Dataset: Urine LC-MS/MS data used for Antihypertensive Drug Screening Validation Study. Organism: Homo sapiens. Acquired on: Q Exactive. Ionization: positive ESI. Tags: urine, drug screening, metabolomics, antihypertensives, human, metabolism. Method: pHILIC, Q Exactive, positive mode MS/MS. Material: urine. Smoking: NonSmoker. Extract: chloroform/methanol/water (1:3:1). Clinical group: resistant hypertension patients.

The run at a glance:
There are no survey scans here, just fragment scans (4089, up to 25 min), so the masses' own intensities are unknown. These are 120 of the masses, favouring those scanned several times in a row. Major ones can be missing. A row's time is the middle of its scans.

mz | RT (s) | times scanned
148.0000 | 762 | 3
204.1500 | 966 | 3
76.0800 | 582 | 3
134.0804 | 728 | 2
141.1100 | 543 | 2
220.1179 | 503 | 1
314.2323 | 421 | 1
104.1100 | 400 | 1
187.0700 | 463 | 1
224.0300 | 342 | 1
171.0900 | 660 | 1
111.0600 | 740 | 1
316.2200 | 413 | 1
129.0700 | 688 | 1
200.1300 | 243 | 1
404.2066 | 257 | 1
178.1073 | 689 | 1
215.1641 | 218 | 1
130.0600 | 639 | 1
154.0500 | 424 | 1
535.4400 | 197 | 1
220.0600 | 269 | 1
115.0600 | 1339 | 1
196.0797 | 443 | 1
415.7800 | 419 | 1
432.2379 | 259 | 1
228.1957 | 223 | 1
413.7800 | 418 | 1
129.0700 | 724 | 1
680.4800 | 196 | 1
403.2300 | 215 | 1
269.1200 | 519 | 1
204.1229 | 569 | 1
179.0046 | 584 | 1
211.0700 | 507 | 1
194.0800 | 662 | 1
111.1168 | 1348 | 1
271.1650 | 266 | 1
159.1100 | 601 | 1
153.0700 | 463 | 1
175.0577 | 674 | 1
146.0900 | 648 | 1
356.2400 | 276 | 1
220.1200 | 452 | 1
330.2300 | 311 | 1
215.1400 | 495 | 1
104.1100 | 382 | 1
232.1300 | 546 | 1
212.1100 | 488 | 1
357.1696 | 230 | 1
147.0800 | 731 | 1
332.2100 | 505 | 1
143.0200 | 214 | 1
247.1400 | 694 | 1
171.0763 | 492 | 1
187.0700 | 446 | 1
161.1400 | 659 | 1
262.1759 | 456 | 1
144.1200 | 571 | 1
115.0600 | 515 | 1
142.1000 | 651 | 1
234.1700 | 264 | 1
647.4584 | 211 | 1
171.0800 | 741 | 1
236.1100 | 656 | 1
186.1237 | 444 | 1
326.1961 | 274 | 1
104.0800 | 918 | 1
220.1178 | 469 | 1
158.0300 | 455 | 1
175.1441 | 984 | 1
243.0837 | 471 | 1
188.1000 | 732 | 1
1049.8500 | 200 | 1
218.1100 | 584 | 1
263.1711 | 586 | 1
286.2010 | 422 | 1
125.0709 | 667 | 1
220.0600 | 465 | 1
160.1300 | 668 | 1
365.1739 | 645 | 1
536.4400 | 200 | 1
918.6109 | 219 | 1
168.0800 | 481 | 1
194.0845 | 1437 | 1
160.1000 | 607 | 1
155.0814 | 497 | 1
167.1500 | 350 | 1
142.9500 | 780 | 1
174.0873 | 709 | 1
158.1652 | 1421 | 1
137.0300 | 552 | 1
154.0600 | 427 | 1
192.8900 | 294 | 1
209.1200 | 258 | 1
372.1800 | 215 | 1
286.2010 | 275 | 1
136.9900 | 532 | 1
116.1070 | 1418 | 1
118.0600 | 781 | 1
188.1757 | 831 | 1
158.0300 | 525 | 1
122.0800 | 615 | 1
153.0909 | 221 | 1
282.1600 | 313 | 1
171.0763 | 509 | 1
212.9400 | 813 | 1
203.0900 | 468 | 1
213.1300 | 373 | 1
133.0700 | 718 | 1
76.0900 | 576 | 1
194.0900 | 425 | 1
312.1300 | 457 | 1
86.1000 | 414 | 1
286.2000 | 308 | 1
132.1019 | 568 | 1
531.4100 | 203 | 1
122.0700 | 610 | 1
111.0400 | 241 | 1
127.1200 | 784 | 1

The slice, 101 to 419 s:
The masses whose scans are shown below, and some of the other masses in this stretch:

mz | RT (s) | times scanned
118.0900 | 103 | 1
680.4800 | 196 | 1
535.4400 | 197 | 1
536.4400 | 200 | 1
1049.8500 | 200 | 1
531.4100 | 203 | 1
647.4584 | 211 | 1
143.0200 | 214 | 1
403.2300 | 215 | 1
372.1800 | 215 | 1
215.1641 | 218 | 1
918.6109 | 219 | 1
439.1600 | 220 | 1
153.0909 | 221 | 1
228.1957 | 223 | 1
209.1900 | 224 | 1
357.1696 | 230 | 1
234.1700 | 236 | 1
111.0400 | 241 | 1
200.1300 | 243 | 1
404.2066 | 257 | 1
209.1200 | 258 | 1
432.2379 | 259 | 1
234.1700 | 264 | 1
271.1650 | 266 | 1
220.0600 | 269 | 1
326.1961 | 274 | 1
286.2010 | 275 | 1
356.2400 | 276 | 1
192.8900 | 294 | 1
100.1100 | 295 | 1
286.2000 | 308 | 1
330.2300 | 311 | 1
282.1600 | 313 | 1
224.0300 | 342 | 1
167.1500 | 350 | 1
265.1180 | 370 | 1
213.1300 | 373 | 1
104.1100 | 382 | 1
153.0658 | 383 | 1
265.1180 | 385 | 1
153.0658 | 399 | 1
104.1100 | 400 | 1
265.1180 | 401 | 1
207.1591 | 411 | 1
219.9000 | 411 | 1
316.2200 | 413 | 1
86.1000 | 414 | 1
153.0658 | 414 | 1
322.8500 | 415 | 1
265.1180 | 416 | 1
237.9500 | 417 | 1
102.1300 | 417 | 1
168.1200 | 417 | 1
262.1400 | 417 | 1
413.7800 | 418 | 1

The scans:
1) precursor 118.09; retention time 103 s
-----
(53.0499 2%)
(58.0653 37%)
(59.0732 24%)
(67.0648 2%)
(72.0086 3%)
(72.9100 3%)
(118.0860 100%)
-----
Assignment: No formula scored well. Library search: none.

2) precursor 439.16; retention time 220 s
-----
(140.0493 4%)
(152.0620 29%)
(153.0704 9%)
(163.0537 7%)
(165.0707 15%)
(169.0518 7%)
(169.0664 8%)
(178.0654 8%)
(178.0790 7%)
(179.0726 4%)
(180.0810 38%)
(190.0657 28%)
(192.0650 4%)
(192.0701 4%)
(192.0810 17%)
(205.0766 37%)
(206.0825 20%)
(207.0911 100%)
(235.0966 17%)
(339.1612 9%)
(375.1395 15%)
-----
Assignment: Reads as calcium adduct ion (CaC15H31N2O10+). Estimated probability 0.52.

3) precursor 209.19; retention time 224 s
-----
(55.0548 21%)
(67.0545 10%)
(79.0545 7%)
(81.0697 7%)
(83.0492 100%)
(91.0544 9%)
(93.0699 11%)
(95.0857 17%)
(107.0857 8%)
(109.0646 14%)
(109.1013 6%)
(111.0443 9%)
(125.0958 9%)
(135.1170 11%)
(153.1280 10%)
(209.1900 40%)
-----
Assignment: Fragments with one fitting formula: 135.1170 C10H15+, 125.0958 C8H13O+, 109.1013 C8H13+, 109.0646 C7H9O+, 107.0857 C8H11+, 95.0857 C7H11+, 93.0699 C7H9+, 83.0492 C5H7O+, 81.0697 C6H9+, 79.0545 C6H7+, 67.0545 C5H7+, 55.0548 C4H7+. No formula scored well. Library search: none.

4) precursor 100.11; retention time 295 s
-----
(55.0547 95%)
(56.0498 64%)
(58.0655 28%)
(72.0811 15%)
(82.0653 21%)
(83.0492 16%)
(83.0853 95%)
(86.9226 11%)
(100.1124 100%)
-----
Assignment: Fragments with one fitting formula: 83.0853 C6H11+. No formula scored well. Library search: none.

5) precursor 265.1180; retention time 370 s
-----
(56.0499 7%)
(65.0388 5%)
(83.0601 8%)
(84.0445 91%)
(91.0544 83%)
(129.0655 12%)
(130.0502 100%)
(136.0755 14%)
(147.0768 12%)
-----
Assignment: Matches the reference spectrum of Phenylacetylglutamine. Formula C13H16N2O4, ion [M+H]+, structure NC(=O)CCC(NC(=O)Cc1ccccc1)C(=O)O. Class: Organic acids and derivatives > Carboxylic acids and derivatives.
Assigned peaks: m/z 56.0499 C3H6N+; m/z 65.0388 C5H5+; m/z 83.0601 C4H7N2+; m/z 84.0445 C4H6NO+; m/z 91.0544 C7H7+ benzyl/tropylium; m/z 129.0655 C5H9N2O2+; m/z 130.0502 C5H8NO3+; m/z 136.0755 C8H10NO+; m/z 147.0768 C5H11N2O3+

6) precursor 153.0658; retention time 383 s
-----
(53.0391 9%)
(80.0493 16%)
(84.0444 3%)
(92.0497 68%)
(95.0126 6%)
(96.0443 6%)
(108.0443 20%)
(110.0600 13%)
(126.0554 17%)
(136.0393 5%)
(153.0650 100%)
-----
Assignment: C7H8N2O2, [M+H]+: c1(=O)ccn(C)cc1C(=N)O or an isomer (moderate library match). (Pyridines and derivatives).
Assigned peaks: m/z 53.0391 C4H5+; m/z 80.0493 C5H6N+; m/z 84.0444 C4H6NO+; m/z 92.0497 C6H6N+; m/z 95.0126 C5H3O2+; m/z 108.0443 C6H6NO+; m/z 136.0393 C7H6NO2+; m/z 153.0650 precursor

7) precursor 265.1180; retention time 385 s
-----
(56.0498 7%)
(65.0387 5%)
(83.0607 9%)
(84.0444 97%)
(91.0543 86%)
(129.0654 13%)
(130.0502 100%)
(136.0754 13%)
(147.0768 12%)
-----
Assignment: Neutral formula C13H16N2O4 ([M+H]+); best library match Phenylacetylglutamine, SMILES NC(=O)CCC(NC(=O)Cc1ccccc1)C(=O)O. Belongs to Organic acids and derivatives > Carboxylic acids and derivatives.
Assigned peaks: m/z 56.0498 C3H6N+; m/z 83.0607 C4H7N2+; m/z 84.0444 C4H6NO+; m/z 91.0543 C7H7+ benzyl/tropylium; m/z 129.0654 C5H9N2O2+; m/z 130.0502 C5H8NO3+; m/z 136.0754 C8H10NO+; m/z 147.0768 C5H11N2O3+

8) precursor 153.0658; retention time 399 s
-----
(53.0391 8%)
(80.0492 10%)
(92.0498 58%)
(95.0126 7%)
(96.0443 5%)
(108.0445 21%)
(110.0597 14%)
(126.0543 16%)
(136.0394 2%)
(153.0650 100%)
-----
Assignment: [M+H]+ of C7H8N2O2; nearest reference O=c1ccn(C)cc1C(=N)O, or a close isomer. Belongs to Organoheterocyclic compounds / Pyridines and derivatives.
Assigned peaks: m/z 53.0391 C4H5+; m/z 80.0492 C5H6N+; m/z 92.0498 C6H6N+; m/z 95.0126 C5H3O2+; m/z 108.0445 C6H6NO+; m/z 136.0394 C7H6NO2+; m/z 153.0650 precursor

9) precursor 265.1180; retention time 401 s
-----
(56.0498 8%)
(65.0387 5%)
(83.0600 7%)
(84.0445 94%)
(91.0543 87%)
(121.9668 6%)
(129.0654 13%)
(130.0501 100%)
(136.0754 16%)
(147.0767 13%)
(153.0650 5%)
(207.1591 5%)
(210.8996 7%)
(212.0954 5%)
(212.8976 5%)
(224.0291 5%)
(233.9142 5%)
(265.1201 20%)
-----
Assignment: Level 2: Phenylacetylglutamine | C13H16N2O4 | [M+H]+ | C(=O)(O)C(CCC(N)=O)NC(=O)Cc1ccccc1 Regioisomers cannot be ruled out by MS2. Class: Organic acids and derivatives / Carboxylic acids and derivatives.
Assigned peaks: m/z 56.0498 C3H6N+; m/z 83.0600 C4H7N2+; m/z 84.0445 C4H6NO+; m/z 91.0543 C7H7+ benzyl/tropylium; m/z 129.0654 C5H9N2O2+; m/z 130.0501 C5H8NO3+; m/z 136.0754 C8H10NO+; m/z 147.0767 C5H11N2O3+; m/z 265.1201 precursor

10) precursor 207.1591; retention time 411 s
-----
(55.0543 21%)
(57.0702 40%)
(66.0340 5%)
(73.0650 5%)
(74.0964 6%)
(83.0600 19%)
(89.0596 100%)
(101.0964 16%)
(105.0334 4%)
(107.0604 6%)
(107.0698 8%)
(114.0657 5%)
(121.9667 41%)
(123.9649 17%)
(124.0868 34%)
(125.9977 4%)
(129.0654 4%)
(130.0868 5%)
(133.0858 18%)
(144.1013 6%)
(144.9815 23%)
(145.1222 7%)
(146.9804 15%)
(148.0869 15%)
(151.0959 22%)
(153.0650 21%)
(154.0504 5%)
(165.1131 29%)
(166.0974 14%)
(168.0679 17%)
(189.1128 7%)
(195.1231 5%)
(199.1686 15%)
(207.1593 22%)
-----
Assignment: Fragments with one fitting formula: 165.1131 C8H13N4+, 148.0869 C8H10N3+, 145.1222 C8H17O2+, 133.0858 C6H13O3+, 124.0868 C6H10N3+, 107.0698 C4H11O3+, 107.0604 C6H7N2+, 101.0964 C6H13O+, 89.0596 C4H9O2+, 83.0600 C4H7N2+, 74.0964 C4H12N+, 73.0650 C4H9O+, 57.0702 C4H9+. Possible markers: 133.0858 (polyethylene glycol unit), 89.0596 (polyethylene glycol unit). No formula scored well. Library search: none.

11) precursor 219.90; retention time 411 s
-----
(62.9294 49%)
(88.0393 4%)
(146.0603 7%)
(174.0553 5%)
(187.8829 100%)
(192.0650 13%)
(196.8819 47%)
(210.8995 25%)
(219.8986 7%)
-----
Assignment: Likely inorganic or metal-containing ion. This scan alone may not settle the call. Estimated probability 0.78.

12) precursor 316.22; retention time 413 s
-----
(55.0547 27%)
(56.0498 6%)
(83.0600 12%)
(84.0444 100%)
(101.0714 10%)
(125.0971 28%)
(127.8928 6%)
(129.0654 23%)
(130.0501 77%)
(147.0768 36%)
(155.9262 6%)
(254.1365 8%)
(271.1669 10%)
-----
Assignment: Fragments with one fitting formula: 101.0714 C4H9N2O+, 84.0444 C4H6NO+, 83.0600 C4H7N2+, 56.0498 C3H6N+, 55.0547 C4H7+. Possible markers: 84.0444 (glutamate or glutamine fragment). No formula scored well. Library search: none.

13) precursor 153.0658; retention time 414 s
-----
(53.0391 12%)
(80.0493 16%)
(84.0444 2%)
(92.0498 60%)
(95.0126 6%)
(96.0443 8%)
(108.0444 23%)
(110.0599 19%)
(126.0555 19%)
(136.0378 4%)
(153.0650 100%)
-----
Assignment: [M+H]+ of C7H8N2O2; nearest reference Cn1ccc(=O)c(C(=N)O)c1, or a close isomer. (Organoheterocyclic compounds / Pyridines and derivatives).
Assigned peaks: m/z 53.0391 C4H5+; m/z 80.0493 C5H6N+; m/z 84.0444 C4H6NO+; m/z 92.0498 C6H6N+; m/z 95.0126 C5H3O2+; m/z 108.0444 C6H6NO+; m/z 153.0650 precursor

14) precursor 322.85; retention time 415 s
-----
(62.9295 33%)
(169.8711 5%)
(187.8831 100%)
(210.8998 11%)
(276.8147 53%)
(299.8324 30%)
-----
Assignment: Likely inorganic or metal-containing ion. Estimated probability 0.80.

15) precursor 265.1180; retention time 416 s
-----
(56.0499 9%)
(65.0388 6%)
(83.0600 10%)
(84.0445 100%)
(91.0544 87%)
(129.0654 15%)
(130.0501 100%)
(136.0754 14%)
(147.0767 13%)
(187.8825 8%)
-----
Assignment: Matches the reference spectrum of Phenylacetylglutamine. Formula C13H16N2O4, ion [M+H]+, structure NC(=O)CCC(NC(=O)Cc1ccccc1)C(=O)O. Class: Organic acids and derivatives / Carboxylic acids and derivatives.
Assigned peaks: m/z 56.0499 C3H6N+; m/z 83.0600 C4H7N2+; m/z 84.0445 C4H6NO+; m/z 91.0544 C7H7+ benzyl/tropylium; m/z 129.0654 C5H9N2O2+; m/z 130.0501 C5H8NO3+; m/z 136.0754 C8H10NO+; m/z 147.0767 C5H11N2O3+

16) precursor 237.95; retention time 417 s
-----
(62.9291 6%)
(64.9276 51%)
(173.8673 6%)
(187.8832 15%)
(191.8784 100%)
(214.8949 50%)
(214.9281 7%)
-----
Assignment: Likely inorganic or metal-containing ion. Estimated probability 0.80.

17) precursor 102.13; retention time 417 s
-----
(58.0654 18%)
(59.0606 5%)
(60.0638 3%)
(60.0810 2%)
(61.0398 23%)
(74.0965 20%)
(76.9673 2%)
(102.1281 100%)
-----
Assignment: Fragments with one fitting formula: 58.0654 C3H8N+. No formula scored well. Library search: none.

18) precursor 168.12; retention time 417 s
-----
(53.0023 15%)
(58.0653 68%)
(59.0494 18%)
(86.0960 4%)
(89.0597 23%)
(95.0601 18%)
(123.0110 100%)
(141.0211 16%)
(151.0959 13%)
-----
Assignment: No formula scored well. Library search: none.

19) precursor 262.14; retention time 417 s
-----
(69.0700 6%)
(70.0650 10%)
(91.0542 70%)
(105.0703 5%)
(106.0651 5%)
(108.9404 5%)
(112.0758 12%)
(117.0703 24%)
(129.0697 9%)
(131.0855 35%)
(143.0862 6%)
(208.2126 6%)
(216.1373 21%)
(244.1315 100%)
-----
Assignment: Fragments with one fitting formula: 112.0758 C6H10NO+, 106.0651 C7H8N+, 105.0703 C8H9+, 91.0542 C7H7+, 70.0650 C4H8N+, 69.0700 C5H9+. Possible markers: 91.0542 (benzyl or tropylium). No formula scored well. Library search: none.

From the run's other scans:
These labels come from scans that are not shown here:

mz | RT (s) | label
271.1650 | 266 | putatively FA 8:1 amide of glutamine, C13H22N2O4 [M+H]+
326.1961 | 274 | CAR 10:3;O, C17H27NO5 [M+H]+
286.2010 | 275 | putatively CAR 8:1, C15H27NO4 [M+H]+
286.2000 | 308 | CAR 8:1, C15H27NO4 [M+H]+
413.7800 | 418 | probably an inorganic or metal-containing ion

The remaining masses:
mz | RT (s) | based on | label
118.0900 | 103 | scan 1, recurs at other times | unknown (perhaps background, or a peak's tail)
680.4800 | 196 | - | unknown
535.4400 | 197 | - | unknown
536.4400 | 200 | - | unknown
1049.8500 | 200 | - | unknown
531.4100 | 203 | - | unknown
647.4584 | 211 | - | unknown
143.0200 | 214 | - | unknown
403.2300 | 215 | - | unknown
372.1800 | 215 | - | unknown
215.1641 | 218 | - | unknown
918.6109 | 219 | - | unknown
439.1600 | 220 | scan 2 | probably a calcium adduct ion
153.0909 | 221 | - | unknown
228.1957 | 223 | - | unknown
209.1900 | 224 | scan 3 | unknown
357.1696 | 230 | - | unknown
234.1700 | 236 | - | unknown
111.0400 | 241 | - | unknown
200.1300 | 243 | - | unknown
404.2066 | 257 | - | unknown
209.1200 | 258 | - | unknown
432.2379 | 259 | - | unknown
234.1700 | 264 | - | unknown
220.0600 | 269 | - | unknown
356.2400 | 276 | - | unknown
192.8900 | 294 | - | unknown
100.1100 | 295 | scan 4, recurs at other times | unknown (perhaps background, or a peak's tail)
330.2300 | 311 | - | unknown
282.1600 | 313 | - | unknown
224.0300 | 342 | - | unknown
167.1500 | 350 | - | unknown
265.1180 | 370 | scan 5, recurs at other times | putatively Phenylacetylglutamine, C13H16N2O4 [M+H]+ (perhaps background, or a peak's tail)
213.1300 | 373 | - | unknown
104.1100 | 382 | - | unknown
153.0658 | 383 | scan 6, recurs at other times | tentatively Cn1ccc(=O)c(C(=N)O)c1 or an isomer, C7H8N2O2 [M+H]+ (perhaps background, or a peak's tail)
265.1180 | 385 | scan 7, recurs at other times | putatively Phenylacetylglutamine, C13H16N2O4 [M+H]+ (perhaps background, or a peak's tail)
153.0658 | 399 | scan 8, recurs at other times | tentatively Cn1ccc(=O)c(C(=N)O)c1 or an isomer, C7H8N2O2 [M+H]+ (perhaps background, or a peak's tail)
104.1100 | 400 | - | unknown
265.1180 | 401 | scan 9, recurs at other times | putatively Phenylacetylglutamine, C13H16N2O4 [M+H]+ (perhaps background, or a peak's tail)
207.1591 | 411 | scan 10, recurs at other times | unknown (perhaps background, or a peak's tail)
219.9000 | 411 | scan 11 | probably an inorganic or metal-containing ion
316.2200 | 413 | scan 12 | unknown
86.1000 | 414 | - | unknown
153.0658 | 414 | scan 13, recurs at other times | tentatively Cn1ccc(=O)c(C(=N)O)c1 or an isomer, C7H8N2O2 [M+H]+ (perhaps background, or a peak's tail)
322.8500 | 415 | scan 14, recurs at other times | probably an inorganic or metal-containing ion (perhaps background, or a peak's tail)
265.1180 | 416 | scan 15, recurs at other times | putatively Phenylacetylglutamine, C13H16N2O4 [M+H]+ (perhaps background, or a peak's tail)
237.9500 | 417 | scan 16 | probably an inorganic or metal-containing ion
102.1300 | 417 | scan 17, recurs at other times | unknown (perhaps background, or a peak's tail)
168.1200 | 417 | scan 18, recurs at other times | unknown (perhaps background, or a peak's tail)
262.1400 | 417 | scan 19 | unknown